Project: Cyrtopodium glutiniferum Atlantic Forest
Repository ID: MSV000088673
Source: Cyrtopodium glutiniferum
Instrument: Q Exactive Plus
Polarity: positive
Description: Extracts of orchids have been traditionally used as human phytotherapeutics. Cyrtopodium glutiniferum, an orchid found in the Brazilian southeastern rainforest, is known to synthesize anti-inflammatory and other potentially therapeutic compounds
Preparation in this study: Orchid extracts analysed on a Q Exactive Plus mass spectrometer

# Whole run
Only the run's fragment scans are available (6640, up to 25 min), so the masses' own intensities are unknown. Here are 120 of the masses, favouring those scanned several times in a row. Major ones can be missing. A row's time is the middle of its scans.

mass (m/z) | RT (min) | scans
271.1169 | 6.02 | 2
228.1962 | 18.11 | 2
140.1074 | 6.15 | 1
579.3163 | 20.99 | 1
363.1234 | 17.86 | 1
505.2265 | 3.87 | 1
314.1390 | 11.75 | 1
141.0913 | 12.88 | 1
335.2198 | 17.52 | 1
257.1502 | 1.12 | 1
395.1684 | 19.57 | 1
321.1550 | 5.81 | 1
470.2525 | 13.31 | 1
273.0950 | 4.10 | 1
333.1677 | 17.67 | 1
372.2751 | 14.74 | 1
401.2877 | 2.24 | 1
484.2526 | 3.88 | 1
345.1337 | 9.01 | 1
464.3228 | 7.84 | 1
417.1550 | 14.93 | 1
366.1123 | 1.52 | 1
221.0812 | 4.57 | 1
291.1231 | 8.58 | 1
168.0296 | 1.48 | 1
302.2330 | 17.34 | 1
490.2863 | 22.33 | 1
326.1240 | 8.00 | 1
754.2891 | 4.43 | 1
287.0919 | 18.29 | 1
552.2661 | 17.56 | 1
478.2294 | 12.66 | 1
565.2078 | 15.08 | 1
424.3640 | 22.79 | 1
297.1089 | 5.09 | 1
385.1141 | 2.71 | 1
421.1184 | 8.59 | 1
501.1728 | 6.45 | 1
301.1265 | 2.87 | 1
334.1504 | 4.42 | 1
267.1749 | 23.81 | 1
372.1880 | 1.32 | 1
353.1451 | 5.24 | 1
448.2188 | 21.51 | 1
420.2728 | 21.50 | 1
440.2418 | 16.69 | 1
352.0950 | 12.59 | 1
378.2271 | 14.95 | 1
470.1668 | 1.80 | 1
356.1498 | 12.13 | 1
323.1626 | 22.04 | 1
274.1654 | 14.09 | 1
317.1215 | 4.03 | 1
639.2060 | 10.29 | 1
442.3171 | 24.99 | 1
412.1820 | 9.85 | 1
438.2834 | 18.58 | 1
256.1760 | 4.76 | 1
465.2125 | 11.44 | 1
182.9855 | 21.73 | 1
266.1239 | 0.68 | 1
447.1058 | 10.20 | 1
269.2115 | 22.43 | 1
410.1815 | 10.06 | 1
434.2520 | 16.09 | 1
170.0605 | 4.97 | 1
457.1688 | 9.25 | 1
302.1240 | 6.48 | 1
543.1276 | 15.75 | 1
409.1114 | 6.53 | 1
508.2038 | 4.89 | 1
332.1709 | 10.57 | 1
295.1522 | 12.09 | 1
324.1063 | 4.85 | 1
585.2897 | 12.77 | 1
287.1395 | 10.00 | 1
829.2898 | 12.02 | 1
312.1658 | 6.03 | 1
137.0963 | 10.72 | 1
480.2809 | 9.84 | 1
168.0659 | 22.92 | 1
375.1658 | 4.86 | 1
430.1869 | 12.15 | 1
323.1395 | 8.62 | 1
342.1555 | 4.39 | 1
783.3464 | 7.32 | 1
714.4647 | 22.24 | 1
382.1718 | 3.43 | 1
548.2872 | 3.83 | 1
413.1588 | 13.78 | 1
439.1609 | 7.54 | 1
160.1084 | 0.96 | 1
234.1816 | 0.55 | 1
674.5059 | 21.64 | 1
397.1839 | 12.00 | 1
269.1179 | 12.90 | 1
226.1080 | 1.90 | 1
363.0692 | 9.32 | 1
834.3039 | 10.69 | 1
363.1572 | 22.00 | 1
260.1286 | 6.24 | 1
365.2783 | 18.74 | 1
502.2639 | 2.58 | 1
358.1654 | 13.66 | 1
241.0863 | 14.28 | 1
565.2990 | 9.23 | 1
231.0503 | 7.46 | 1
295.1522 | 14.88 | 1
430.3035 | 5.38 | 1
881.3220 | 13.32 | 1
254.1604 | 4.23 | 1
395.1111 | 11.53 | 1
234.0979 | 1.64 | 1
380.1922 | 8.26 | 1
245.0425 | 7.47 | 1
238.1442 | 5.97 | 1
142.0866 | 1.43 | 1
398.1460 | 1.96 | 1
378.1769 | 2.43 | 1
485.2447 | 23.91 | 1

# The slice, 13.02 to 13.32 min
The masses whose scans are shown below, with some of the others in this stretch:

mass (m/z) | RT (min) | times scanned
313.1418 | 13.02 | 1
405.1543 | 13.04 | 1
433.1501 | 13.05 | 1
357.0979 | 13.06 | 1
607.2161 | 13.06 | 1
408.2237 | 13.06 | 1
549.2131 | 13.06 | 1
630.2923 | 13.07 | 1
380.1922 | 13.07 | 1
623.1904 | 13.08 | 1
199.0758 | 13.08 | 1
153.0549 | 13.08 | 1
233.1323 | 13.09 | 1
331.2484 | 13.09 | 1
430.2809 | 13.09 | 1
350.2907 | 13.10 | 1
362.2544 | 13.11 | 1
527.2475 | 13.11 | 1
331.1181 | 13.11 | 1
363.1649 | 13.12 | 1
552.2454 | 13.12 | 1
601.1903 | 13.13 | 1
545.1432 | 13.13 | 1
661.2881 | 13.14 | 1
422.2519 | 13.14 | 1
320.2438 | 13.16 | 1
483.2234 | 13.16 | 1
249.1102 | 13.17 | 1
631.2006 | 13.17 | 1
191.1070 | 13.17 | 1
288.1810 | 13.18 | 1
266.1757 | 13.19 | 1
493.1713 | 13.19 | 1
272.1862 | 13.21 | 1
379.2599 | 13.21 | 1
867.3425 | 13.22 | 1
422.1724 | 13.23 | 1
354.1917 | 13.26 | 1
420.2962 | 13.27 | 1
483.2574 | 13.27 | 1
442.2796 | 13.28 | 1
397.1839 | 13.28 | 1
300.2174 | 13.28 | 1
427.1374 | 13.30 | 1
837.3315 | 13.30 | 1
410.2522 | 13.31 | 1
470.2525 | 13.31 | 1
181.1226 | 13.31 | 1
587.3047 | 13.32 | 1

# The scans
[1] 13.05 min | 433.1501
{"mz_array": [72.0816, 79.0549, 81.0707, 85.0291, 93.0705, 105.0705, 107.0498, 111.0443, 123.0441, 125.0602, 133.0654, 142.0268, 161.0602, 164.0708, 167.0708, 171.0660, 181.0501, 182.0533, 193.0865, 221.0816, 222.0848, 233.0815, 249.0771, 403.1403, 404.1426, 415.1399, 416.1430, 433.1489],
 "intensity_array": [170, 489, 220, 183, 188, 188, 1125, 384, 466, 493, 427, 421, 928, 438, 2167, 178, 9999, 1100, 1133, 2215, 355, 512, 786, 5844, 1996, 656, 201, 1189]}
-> C22H25O9+; most likely C22H24O9 as [M+H]+. No structure assigned.
Candidates for C22H24O9 [M+H]+, with the chance of each: C=C(C(=O)c1cc(OC)c(O)c(OC)c1)C(CO)C(=O)c1cc(OC)c(O)c(OC)c1 18% | COc1cc(C2OC(=O)C3C(c4cc(OC)c(O)c(OC)c4)OCC23)cc(OC)c1O (in silico) 9% | none of these 73%
Assigned peaks: 79.0549: C6H7+ | 107.0498: C7H7O+ | 123.0441: C7H7O2+ | 125.0602: C7H9O2+ | 133.0654: C9H9O+ | 161.0602: C10H9O2+ | 167.0708: C9H11O3+ | 181.0501: C9H9O4+ | 193.0865: C11H13O3+ | 221.0816: C12H13O4+ | 233.0815: C13H13O4+ | 249.0771: C13H13O5+ | 403.1403: C21H23O8+ (CH2O lost) | 415.1399: C22H23O8+ (H2O lost) | 433.1489: C22H25O9+ (precursor)

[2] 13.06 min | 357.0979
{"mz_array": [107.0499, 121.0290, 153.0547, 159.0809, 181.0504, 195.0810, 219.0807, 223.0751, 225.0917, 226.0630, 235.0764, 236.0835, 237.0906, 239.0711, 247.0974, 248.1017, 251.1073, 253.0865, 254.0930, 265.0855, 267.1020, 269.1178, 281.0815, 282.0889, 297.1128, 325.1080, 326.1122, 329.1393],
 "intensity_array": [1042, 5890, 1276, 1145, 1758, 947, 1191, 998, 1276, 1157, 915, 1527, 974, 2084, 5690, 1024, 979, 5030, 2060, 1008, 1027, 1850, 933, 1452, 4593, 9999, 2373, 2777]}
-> C19H17O7+; most likely C19H16O7 as [M+H]+. No structure assigned.
Assigned peaks: 107.0499: C7H7O+ | 121.0290: C7H5O2+ | 153.0547: C8H9O3+ | 159.0809: C11H11O+ | 181.0504: C9H9O4+ | 195.0810: C14H11O+ | 219.0807: C16H11O+ | 225.0917: C15H13O2+ | 226.0630: C14H10O3+• | 235.0764: C16H11O2+ | 236.0835: C16H12O2+• | 239.0711: C15H11O3+ | 251.1073: C17H15O2+ | 253.0865: C16H13O3+ | 267.1020: C17H15O3+ (C2H2O4 lost) | 269.1178: C17H17O3+ (C2O4 lost) | 281.0815: C17H13O4+ (C2H4O3 lost)

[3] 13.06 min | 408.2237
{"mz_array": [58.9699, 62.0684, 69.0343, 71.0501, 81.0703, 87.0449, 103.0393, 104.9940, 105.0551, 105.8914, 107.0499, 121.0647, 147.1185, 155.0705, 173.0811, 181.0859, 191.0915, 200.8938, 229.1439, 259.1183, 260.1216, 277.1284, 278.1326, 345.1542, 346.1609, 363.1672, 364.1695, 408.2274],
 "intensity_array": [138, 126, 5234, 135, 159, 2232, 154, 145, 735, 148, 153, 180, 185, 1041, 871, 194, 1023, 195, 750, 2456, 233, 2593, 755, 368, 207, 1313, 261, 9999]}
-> Losses from the precursor: C2H7N to 363.1672. By mass alone: 105.0551 C4H9O3+, 87.0449 C4H7O2+, 69.0343 C4H5O+. No formula scored well. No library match.

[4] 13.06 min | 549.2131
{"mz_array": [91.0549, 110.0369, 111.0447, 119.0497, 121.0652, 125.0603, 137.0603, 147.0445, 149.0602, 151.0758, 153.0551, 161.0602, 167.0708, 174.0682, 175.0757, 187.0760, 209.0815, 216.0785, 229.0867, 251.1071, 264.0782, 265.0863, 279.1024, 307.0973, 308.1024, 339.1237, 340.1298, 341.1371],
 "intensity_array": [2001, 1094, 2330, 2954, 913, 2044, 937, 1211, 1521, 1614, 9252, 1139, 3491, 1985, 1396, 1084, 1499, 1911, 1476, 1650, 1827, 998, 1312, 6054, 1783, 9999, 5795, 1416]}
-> Ion formula probably C31H33O9+.
Assigned peaks: 91.0549: C7H7+ | 110.0369: C6H6O2+• | 111.0447: C6H7O2+ | 119.0497: C8H7O+ | 121.0652: C8H9O+ | 125.0603: C7H9O2+ | 137.0603: C8H9O2+ | 147.0445: C9H7O2+ | 149.0602: C9H9O2+ | 151.0758: C9H11O2+ | 153.0551: C8H9O3+ | 161.0602: C10H9O2+ | 167.0708: C9H11O3+ | 174.0682: C11H10O2+• | 175.0757: C11H11O2+ | 187.0760: C12H11O2+ | 209.0815: C11H13O4+ | 216.0785: C13H12O3+• | 229.0867: C14H13O3+ | 251.1071: C17H15O2+ | 265.0863: C17H13O3+ | 279.1024: C18H15O3+ | 307.0973: C19H15O4+ | 339.1237: C20H19O5+

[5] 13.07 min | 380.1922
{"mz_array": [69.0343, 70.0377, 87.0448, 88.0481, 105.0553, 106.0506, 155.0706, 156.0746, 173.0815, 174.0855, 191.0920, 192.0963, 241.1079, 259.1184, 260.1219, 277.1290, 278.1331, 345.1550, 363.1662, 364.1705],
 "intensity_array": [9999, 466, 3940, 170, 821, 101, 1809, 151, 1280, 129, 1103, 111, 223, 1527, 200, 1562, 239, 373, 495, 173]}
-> [M+NH4]+ of C16H26O9, probably CC(O)CC(=O)OC(C)CC(=O)OC(C)CC(=O)OC(C)CC(=O)O. Class: Carboxylic acids and derivatives.
Candidates for C16H26O9 [M+NH4]+, with the chance of each: CC(O)CC(=O)OC(C)CC(=O)OC(C)CC(=O)OC(C)CC(=O)O 78% | none of these 22%
Assigned peaks: 69.0343: C4H5O+ | 87.0448: C4H7O2+ | 105.0553: C4H9O3+ | 155.0706: C8H11O3+ | 173.0815: C8H13O4+ | 191.0920: C8H15O5+ | 259.1184: C12H19O6+ | 277.1290: C12H21O7+ | 363.1662: C16H27O9+ (NH3 lost)

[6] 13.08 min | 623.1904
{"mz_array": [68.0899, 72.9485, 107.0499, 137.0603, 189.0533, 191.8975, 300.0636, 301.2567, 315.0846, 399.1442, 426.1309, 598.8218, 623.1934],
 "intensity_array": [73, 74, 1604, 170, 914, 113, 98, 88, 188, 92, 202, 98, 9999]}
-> C31H36KO11+; most likely C31H36O11 as [M+K]+. No structure assigned. This ion alone may not settle the call.
Assigned peaks: 107.0499: C7H7O+ | 137.0603: C8H9O2+ | 189.0533: C6H14KO4+ | 399.1442: C17H28KO8+ | 426.1309: C18H27KO9+• | 623.1934: C31H36KO11+ (precursor)

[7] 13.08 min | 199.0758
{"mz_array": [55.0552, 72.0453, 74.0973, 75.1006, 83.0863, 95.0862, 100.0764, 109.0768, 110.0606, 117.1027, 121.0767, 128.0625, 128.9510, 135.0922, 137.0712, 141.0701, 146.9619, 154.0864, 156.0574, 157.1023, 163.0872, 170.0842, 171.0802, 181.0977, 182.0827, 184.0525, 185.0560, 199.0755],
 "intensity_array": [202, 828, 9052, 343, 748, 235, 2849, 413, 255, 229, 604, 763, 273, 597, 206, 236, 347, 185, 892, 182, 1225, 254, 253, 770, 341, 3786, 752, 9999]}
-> Ion formula probably C13H11O2+. This ion alone may not settle the call.

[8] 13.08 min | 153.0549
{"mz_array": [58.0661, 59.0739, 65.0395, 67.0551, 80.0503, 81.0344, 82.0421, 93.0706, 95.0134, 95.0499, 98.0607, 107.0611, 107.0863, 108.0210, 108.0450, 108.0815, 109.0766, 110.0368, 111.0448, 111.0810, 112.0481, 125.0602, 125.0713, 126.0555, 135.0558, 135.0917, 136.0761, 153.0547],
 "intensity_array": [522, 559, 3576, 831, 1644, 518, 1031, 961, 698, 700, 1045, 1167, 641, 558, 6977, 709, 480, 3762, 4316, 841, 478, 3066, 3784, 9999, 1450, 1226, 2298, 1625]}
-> C8H9O3+; most likely C8H8O3 as [M+H]+. No structure assigned. Some main peaks are unassigned, so the spectrum may be mixed.

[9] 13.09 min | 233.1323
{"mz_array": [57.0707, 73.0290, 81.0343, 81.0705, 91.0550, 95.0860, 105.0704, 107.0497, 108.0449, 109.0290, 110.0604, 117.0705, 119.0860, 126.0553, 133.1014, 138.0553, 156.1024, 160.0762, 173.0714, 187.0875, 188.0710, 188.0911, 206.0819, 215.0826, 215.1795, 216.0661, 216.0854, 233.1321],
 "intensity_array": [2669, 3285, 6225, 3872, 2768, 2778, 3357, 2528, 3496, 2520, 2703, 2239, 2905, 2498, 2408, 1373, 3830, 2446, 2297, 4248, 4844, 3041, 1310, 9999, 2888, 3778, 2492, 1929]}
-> C10H21N2O2S+; most likely C10H20N2O2S as [M+H]+. No structure assigned. This scan alone may not settle the call.
Assigned peaks: 57.0707: C4H9+ | 73.0290: C3H5O2+ | 81.0343: C5H5O+ | 81.0705: C6H9+ | 91.0550: C7H7+ | 95.0860: C7H11+ | 105.0704: C8H9+ | 107.0497: C7H7O+ | 108.0449: C6H6NO+ | 109.0290: C6H5O2+ | 110.0604: C6H8NO+ | 117.0705: C9H9+ | 119.0860: C9H11+ | 126.0553: C6H8NO2+ | 133.1014: C10H13+ | 156.1024: C8H14NO2+ (C2H7NS lost) | 233.1321: C10H21N2O2S+ (precursor)

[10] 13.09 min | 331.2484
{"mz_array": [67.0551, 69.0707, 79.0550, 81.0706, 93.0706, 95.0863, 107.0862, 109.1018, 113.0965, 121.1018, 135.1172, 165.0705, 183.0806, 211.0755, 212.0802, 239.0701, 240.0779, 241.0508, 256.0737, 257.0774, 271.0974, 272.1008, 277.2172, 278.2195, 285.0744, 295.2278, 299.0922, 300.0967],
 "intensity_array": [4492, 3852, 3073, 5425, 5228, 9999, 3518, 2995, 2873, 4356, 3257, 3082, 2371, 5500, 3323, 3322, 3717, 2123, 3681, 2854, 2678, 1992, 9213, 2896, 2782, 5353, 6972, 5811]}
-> C18H35O5+; most likely C18H34O5 as [M+H]+. No structure assigned.
Assigned peaks: 67.0551: C5H7+ | 69.0707: C5H9+ | 79.0550: C6H7+ | 81.0706: C6H9+ | 93.0706: C7H9+ | 95.0863: C7H11+ | 107.0862: C8H11+ | 109.1018: C8H13+ | 113.0965: C7H13O+ | 121.1018: C9H13+ | 135.1172: C10H15+ | 277.2172: C18H29O2+ (3 H2O lost) | 295.2278: C18H31O3+ (2 H2O lost)

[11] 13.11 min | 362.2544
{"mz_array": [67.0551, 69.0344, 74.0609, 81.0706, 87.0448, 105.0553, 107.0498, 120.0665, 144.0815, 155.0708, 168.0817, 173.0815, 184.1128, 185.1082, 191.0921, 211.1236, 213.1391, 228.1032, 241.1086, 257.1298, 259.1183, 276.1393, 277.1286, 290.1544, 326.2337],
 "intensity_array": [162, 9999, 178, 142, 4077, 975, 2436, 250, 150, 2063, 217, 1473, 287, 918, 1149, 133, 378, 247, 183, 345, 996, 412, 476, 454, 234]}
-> Composition C18H36NO6+; not identified further.
Assigned peaks: 69.0344: C4H5O+ | 87.0448: C4H7O2+ | 105.0553: C4H9O3+ | 107.0498: C7H7O+ | 155.0708: C8H11O3+ | 173.0815: C8H13O4+ | 191.0921: C8H15O5+

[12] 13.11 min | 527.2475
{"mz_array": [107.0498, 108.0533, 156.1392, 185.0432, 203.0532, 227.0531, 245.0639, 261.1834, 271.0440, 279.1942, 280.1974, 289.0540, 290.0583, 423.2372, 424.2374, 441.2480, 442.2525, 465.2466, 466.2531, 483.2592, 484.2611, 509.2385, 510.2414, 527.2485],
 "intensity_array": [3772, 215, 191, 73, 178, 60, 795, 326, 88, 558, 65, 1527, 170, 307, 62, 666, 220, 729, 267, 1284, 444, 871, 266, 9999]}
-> C24H40NaO11+; most likely C24H40O11 as [M+Na]+. No structure assigned. Class: Prenol lipids.
Assigned peaks: 107.0498: C7H7O+ | 203.0532: C6H12NaO6+ | 245.0639: C8H14NaO7+ | 261.1834: C15H26NaO2+ | 279.1942: C15H28NaO3+ | 289.0540: C9H14NaO9+ | 423.2372: C21H36NaO7+ | 441.2480: C21H38NaO8+ (C3H2O3 lost) | 483.2592: C23H40NaO9+ (CO2 lost) | 509.2385: C24H38NaO10+ (H2O lost) | 527.2485: C24H40NaO11+ (precursor)

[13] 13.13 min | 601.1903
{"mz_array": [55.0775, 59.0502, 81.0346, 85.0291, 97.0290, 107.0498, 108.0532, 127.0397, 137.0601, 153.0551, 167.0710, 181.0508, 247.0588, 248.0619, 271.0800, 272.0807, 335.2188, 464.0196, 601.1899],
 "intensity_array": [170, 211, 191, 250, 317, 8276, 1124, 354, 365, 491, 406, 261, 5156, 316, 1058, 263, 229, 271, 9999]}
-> C28H34NaO13+; most likely C28H34O13 as [M+Na]+. No structure assigned. Class: Organooxygen compounds.
Assigned peaks: 107.0498: C7H7O+ | 127.0397: C6H7O3+ | 137.0601: C8H9O2+ | 153.0551: C8H9O3+ | 167.0710: C9H11O3+ | 247.0588: C11H12NaO5+ | 271.0800: C10H16NaO7+ | 601.1899: C28H34NaO13+ (precursor)

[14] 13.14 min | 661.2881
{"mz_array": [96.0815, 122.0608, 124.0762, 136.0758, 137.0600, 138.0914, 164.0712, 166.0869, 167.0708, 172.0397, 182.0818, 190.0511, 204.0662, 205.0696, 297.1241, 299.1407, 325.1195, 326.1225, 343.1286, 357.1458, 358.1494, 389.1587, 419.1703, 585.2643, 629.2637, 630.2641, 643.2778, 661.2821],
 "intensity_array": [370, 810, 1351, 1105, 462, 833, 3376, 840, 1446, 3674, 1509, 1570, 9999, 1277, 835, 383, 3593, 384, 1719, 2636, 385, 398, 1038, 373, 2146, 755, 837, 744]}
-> C35H41N4O9+; most likely C35H40N4O9 as [M+H]+. No structure assigned.
Assigned peaks: 122.0608: C7H8NO+ | 124.0762: C7H10NO+ | 136.0758: C8H10NO+ | 137.0600: C8H9O2+ | 138.0914: C8H12NO+ | 164.0712: C9H10NO2+ | 166.0869: C9H12NO2+ | 167.0708: C9H11O3+ | 172.0397: C10H6NO2+ | 182.0818: C9H12NO3+ | 190.0511: C10H8NO3+ | 204.0662: C11H10NO3+ | 297.1241: C17H17N2O3+ | 325.1195: C18H17N2O4+ | 343.1286: C15H21NO8+• | 357.1458: C19H21N2O5+ | 629.2637: C34H37N4O8+ (CH4O lost) | 643.2778: C35H39N4O8+ (H2O lost)

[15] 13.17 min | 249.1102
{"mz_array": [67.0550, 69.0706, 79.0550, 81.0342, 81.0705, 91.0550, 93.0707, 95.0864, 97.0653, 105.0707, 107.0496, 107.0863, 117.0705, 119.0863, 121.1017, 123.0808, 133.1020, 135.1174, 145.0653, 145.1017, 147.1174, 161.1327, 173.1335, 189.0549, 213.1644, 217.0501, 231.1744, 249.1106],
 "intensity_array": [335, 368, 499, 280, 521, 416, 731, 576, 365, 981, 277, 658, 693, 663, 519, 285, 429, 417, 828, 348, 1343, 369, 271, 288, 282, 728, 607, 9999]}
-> C12H18NaO4+; most likely C12H18O4 as [M+Na]+. No structure assigned. This ion alone may not settle the call.
Assigned peaks: 67.0550: C5H7+ | 69.0706: C5H9+ | 79.0550: C6H7+ | 81.0342: C5H5O+ | 81.0705: C6H9+ | 91.0550: C7H7+ | 93.0707: C7H9+ | 95.0864: C7H11+ | 97.0653: C6H9O+ | 105.0707: C8H9+ | 107.0496: C7H7O+ | 107.0863: C8H11+ | 117.0705: C9H9+ | 119.0863: C9H11+ | 121.1017: C9H13+ | 123.0808: C8H11O+ | 133.1020: C10H13+ | 135.1174: C10H15+ | 145.0653: C10H9O+ | 145.1017: C11H13+ | 147.1174: C11H15+ | 249.1106: C12H18NaO4+ (precursor)

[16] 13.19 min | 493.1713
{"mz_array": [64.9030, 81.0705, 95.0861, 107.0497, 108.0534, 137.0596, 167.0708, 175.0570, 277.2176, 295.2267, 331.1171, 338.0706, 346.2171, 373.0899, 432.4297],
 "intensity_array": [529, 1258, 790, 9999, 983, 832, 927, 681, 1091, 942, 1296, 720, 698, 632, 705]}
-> Ion formula probably C24H29O11+.
Assigned peaks: 81.0705: C6H9+ | 95.0861: C7H11+ | 107.0497: C7H7O+ | 137.0596: C8H9O2+ | 167.0708: C9H11O3+

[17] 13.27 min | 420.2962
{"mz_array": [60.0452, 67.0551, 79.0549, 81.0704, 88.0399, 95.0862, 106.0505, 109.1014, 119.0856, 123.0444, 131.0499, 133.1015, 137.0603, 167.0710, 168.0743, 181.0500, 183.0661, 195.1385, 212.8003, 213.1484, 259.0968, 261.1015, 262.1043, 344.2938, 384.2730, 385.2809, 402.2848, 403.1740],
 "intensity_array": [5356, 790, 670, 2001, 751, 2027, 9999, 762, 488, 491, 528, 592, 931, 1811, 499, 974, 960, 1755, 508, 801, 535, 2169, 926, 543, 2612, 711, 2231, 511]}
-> C21H42NO7+; most likely C21H41NO7 as [M+H]+. No structure assigned.
Assigned peaks: 60.0452: C2H6NO+ | 67.0551: C5H7+ | 79.0549: C6H7+ | 81.0704: C6H9+ | 88.0399: C3H6NO2+ | 95.0862: C7H11+ | 106.0505: C3H8NO3+ | 109.1014: C8H13+ | 119.0856: C9H11+ | 123.0444: C7H7O2+ | 131.0499: C9H7O+ | 133.1015: C10H13+ | 137.0603: C8H9O2+ | 167.0710: C9H11O3+ | 181.0500: C9H9O4+ | 183.0661: C9H11O4+ | 195.1385: C12H19O2+

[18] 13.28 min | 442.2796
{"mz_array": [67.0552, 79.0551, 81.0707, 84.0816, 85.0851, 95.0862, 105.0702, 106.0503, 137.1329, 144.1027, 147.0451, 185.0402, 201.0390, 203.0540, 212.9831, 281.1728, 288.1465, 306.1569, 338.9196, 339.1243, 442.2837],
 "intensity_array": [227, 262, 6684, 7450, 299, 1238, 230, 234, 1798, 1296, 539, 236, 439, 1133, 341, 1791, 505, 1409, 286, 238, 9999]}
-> Appears at about the same time as scan 17, and together they fit one molecule, C21H41NO7, as [M+H]+ there and [M+Na]+ here. Without that clue: By mass alone: 144.1027 C7H14NO2+, 137.1329 C10H17+, 95.0862 C7H11+, 84.0816 C5H10N+, 81.0707 C6H9+. Formula candidates: C23H40NO7+, score 0.20. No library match.

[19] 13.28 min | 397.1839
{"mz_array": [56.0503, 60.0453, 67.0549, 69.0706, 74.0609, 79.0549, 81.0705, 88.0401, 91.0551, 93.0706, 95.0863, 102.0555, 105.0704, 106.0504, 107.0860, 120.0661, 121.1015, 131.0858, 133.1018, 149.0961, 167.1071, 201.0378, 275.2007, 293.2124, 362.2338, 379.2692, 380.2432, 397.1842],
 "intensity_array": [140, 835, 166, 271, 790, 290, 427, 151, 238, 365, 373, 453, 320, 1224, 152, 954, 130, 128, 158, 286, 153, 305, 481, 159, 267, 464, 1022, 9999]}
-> Ion formula probably C18H30NaO8+. The call may need more than this one scan.

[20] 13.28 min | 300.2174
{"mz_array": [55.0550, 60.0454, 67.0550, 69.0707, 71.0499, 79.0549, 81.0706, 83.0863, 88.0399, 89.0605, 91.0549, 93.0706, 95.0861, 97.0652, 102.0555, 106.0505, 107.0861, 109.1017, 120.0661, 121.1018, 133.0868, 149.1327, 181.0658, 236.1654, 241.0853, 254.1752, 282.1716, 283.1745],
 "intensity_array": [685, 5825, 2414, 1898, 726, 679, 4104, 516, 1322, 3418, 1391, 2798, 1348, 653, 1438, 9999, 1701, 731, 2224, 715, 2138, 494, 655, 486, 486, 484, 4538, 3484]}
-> Likely the lipid FA 13:1 amide of serine (C16H29NO4, [M+H]+).
Assigned peaks: 55.0550: C4H7+ | 60.0454: C2H6NO+ | 67.0550: C5H7+ | 69.0707: C5H9+ | 71.0499: C4H7O+ | 79.0549: C6H7+ | 81.0706: C6H9+ | 83.0863: C6H11+ | 88.0399: C3H6NO2+ | 91.0549: C7H7+ | 93.0706: C7H9+ | 95.0861: C7H11+ | 97.0652: C6H9O+ | 102.0555: C4H8NO2+ | 106.0505: C3H8NO3+ | 107.0861: C8H11+ | 109.1017: C8H13+ | 120.0661: C4H10NO3+ | 121.1018: C9H13+ | 149.1327: C11H17+ | 236.1654: C14H22NO2+

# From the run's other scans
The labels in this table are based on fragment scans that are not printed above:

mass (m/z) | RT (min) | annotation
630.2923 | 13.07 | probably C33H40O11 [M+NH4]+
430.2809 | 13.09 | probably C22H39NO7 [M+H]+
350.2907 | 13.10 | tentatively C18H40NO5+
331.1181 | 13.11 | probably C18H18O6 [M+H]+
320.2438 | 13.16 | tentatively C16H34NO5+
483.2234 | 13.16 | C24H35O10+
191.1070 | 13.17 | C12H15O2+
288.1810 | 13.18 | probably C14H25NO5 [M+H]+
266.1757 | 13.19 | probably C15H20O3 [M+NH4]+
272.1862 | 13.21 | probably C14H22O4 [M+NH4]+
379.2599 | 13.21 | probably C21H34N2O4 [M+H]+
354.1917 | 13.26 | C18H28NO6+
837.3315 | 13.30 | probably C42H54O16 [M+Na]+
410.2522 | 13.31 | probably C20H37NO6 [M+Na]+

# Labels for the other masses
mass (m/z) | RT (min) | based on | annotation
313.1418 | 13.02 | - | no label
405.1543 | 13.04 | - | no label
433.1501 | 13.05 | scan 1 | probably C22H24O9 [M+H]+
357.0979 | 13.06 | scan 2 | probably C19H16O7 [M+H]+
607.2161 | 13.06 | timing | probably [M+Na]+ of the molecule that gives 623.1904 (C31H36O11)
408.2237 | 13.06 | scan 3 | no label
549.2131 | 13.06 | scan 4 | tentatively C31H33O9+
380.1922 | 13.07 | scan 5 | likely CC(O)CC(=O)OC(C)CC(=O)OC(C)CC(=O)OC(C)CC(=O)O, C16H26O9 [M+NH4]+
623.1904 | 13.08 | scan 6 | probably C31H36O11 [M+K]+
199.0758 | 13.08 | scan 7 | tentatively C13H11O2+
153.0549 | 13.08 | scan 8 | probably C8H8O3 [M+H]+ (the spectrum may be mixed)
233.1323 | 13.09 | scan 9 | probably C10H20N2O2S [M+H]+
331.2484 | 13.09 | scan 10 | probably C18H34O5 [M+H]+
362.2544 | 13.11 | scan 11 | C18H36NO6+
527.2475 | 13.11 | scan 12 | probably C24H40O11 [M+Na]+
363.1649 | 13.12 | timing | probably [M+H]+ of the molecule that gives 380.1922 (C16H26O9)
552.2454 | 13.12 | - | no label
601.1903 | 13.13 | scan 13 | probably C28H34O13 [M+Na]+
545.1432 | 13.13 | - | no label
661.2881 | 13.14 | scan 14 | probably C35H40N4O9 [M+H]+
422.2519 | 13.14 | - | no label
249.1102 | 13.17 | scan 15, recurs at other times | probably C12H18O4 [M+Na]+ (perhaps background, or a peak's tail)
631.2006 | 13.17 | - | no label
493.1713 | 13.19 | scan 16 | tentatively C24H29O11+
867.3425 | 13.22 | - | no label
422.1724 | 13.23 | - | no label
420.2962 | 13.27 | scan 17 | probably C21H41NO7 [M+H]+
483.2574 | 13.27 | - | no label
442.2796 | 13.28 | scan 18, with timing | probably [M+Na]+ of the molecule that gives 420.2962 (C21H41NO7)
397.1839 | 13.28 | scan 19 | tentatively C18H30NaO8+
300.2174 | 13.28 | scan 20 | likely FA 13:1 amide of serine, C16H29NO4 [M+H]+
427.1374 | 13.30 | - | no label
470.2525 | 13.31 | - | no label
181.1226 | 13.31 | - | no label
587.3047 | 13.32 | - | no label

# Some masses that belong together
- At 13.07 min, 2 masses probably come from one molecule, likely CC(O)CC(=O)OC(C)CC(=O)OC(C)CC(=O)OC(C)CC(=O)O (C16H26O9): 380.1922 [M+NH4]+ and 363.1649 [M+H]+.
- At 13.08 min, 2 masses probably come from one molecule, C31H36O11: 623.1904 [M+K]+ and 607.2161 [M+Na]+.
- At 13.27 min, 2 masses probably come from one molecule, C21H41NO7: 420.2962 [M+H]+ and 442.2796 [M+Na]+.